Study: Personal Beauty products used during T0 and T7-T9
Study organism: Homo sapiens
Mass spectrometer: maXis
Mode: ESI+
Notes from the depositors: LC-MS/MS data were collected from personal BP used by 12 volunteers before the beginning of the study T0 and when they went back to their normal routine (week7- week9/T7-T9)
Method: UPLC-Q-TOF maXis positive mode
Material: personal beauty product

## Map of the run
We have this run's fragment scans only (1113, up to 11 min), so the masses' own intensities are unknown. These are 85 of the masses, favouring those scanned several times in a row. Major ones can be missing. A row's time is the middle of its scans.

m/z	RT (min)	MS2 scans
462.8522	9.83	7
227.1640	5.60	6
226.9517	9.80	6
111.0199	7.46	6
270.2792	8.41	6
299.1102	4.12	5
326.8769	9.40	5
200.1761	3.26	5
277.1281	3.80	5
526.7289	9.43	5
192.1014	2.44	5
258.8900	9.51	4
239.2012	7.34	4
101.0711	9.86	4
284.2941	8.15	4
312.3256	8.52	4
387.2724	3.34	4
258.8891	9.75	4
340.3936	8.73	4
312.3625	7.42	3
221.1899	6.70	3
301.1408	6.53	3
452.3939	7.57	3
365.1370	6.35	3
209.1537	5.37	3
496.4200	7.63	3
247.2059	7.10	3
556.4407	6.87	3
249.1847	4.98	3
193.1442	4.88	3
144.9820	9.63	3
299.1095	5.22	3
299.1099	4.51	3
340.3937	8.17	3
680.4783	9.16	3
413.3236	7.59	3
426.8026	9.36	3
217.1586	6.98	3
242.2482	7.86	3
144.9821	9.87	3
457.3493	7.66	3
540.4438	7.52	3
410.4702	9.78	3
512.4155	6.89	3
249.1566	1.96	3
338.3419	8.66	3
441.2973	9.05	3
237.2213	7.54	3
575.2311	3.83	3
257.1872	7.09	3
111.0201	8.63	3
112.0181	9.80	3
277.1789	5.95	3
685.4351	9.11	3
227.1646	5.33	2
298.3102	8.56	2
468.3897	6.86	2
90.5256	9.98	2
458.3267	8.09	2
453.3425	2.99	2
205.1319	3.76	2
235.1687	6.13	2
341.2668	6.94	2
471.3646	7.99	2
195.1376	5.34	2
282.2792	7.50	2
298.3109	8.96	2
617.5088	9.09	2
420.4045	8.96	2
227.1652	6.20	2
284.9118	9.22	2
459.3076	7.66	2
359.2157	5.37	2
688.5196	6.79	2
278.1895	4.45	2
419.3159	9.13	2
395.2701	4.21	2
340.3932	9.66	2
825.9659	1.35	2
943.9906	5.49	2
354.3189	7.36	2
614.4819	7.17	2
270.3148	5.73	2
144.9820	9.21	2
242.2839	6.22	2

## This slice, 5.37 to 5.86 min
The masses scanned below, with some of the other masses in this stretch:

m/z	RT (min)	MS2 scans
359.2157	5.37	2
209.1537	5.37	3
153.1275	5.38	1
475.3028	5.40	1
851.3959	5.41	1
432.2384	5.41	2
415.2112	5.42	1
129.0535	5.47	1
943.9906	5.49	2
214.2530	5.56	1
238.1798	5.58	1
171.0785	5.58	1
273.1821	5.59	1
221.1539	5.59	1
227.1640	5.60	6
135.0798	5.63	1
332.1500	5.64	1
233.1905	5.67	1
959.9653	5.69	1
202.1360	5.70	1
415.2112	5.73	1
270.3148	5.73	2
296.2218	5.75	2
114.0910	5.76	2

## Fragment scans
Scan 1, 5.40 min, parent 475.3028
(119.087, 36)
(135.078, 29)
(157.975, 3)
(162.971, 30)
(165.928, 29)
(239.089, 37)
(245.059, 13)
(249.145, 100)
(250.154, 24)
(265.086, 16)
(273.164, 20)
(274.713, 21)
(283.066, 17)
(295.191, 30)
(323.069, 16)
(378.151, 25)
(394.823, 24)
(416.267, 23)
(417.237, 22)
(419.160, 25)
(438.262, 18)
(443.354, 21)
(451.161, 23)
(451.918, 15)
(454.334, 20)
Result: Tentative composition C26H44NaO6+. This ion alone may not settle the call. Some main peaks are unassigned, so the spectrum may be mixed.

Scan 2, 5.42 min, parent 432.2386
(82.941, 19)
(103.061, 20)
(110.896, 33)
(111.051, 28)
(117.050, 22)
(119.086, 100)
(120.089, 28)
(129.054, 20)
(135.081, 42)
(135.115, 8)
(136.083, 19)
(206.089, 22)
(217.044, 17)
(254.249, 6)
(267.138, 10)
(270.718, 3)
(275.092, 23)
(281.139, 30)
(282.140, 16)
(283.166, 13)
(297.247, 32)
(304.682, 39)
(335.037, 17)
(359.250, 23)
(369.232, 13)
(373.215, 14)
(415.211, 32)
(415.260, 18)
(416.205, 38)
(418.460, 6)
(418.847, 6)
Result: Tentative composition C24H34NO6+.
Annotated peaks: 416.205 C23H30NO6+ (loss of CH4); 415.211 C24H31O6+ (loss of NH3); 281.139 C15H21O5+ (loss of C9H13NO); 275.092 C15H15O5+ (loss of C9H19NO); 267.138 C18H19O2+ (loss of C6H15NO4); 135.081 C9H11O+; 129.054 C6H9O3+; 119.086 C9H11+

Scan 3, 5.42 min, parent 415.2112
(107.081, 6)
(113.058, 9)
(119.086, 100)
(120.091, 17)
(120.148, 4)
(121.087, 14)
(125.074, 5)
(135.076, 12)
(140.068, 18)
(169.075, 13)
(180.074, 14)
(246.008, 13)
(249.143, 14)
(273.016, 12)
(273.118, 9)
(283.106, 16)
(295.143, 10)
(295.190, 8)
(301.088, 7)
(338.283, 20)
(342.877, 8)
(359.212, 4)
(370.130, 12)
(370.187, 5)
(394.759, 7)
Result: Tentative composition C24H31O6+. Some main peaks are unassigned, so the spectrum may be mixed.

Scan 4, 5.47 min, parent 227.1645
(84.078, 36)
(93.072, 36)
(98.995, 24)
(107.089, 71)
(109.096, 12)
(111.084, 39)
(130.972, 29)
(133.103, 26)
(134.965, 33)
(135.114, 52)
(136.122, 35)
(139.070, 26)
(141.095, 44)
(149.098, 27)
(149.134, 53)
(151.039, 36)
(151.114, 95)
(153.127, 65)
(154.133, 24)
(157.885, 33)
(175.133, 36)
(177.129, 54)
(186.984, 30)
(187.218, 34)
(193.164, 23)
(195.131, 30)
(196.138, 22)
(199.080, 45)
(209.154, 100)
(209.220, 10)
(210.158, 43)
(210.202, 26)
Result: Ion formula C13H23O3+; adduct and structure open. Some main peaks are unassigned, so the spectrum may be mixed.

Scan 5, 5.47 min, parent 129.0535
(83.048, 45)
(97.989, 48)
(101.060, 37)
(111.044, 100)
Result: Likely formula C6H8O3 ([M+H]+, ion C6H9O3+). A better scan would help confirm this.
Annotated peaks: 111.044 C6H7O2+ (loss of H2O); 101.060 C5H9O2+ (loss of CO); 83.048 C5H7O+ (loss of CH2O2)

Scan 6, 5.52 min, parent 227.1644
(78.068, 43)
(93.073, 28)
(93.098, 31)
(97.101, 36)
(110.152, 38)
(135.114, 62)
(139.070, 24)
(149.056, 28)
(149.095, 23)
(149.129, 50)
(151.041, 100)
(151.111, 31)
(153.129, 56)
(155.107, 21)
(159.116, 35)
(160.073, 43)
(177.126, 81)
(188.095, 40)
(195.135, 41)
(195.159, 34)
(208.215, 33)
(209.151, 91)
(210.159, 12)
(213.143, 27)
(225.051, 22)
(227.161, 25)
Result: Ion formula C13H23O3+; adduct and structure open. Some main peaks are unassigned, so the spectrum may be mixed.

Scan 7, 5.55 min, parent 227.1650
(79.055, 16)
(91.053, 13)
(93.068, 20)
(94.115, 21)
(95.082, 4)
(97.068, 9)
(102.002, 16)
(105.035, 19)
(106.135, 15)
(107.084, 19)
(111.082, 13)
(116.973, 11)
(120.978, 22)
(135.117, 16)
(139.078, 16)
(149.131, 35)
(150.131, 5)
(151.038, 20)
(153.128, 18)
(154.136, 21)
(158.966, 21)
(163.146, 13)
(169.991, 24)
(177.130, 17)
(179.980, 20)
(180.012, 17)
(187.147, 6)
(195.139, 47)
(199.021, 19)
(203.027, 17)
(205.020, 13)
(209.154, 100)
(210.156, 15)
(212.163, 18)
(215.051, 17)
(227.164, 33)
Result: Ion formula C13H23O3+; adduct and structure open.

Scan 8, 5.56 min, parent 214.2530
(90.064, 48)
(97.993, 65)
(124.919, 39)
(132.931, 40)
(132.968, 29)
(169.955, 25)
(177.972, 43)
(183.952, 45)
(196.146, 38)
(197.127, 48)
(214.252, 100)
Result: Tentative composition C14H32N+. Some main peaks are unassigned, so the spectrum may be mixed.

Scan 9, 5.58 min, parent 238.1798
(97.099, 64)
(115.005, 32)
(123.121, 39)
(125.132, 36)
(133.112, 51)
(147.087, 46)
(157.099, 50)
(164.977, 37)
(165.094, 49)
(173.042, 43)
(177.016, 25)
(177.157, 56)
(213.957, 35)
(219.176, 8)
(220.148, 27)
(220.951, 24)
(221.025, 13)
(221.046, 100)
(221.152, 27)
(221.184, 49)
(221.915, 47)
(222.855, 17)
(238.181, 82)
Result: Tentative composition C14H24NO2+. This ion alone may not settle the call. Some main peaks are unassigned, so the spectrum may be mixed.

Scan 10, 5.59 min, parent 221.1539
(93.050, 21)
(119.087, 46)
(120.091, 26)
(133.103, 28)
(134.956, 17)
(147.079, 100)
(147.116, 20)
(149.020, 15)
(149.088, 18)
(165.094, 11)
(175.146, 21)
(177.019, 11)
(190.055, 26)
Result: Ion formula C14H21O2+; adduct and structure open.

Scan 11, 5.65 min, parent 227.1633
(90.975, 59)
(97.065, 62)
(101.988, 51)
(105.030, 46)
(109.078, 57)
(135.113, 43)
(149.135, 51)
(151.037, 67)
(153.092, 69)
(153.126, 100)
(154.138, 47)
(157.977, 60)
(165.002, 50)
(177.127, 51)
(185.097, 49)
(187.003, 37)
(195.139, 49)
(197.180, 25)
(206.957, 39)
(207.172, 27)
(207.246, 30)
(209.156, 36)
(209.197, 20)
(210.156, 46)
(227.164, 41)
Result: Tentative composition C13H23O3+. Some main peaks are unassigned, so the spectrum may be mixed.

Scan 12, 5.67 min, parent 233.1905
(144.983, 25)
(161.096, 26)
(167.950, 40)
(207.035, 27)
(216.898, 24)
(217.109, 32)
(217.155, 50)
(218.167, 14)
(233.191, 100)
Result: Tentative composition C16H25O+. A better scan would help confirm this. Some main peaks are unassigned, so the spectrum may be mixed.

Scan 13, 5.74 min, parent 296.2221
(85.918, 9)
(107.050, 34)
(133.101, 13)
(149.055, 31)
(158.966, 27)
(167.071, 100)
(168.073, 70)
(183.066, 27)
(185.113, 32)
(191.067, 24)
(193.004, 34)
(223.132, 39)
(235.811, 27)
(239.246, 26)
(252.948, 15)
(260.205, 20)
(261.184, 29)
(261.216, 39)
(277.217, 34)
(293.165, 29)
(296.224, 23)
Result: Tentative composition C17H30NO3+. Some main peaks are unassigned, so the spectrum may be mixed.

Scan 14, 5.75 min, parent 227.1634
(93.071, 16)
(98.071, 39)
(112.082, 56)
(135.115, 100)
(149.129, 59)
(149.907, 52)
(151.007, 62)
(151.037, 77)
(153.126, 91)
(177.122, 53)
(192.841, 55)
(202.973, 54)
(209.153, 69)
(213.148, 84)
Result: Neutral losses: H2O to 209.153. Low-mass fragments fit 93.071 C7H9+. No confident formula. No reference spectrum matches.

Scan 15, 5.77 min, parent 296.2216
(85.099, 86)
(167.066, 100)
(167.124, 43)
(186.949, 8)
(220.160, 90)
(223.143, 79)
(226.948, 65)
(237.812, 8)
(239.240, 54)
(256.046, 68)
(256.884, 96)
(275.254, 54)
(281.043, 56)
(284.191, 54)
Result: Tentative composition C17H30NO3+. A better scan would help confirm this. Some main peaks are unassigned, so the spectrum may be mixed.

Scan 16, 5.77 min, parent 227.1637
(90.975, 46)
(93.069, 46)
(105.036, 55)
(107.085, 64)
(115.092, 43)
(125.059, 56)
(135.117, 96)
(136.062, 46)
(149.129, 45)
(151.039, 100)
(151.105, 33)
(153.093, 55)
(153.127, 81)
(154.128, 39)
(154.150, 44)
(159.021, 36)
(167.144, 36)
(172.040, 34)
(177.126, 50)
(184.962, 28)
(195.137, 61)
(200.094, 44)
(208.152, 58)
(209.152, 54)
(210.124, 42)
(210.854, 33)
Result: Ion formula C13H23O3+; adduct and structure open. Some main peaks are unassigned, so the spectrum may be mixed.

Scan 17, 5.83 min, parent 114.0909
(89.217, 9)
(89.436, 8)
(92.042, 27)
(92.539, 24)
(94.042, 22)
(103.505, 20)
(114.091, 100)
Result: Tentative composition C6H12NO+.

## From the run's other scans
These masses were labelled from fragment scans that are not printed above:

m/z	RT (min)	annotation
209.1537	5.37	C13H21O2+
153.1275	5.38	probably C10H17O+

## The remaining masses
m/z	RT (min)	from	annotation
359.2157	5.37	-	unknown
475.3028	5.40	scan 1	tentatively C26H44NaO6+ (the spectrum may be mixed)
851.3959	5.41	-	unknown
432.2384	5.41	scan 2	tentatively C24H34NO6+
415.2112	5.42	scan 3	tentatively C24H31O6+ (the spectrum may be mixed)
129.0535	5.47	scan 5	probably C6H8O3 [M+H]+
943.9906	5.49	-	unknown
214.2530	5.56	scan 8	tentatively C14H32N+ (the spectrum may be mixed)
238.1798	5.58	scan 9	tentatively C14H24NO2+ (the spectrum may be mixed)
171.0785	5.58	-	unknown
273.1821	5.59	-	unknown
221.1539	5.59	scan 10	probably C14H21O2+
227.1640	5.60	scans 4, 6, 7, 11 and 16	probably C13H23O3+ (the spectrum may be mixed)
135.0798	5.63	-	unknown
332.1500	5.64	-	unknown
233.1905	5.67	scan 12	tentatively C16H25O+ (the spectrum may be mixed)
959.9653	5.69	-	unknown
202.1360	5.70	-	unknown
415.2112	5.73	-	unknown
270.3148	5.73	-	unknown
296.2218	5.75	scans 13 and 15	tentatively C17H30NO3+ (the spectrum may be mixed)
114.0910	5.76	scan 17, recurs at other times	tentatively C6H12NO+ (perhaps background, or a peak's tail)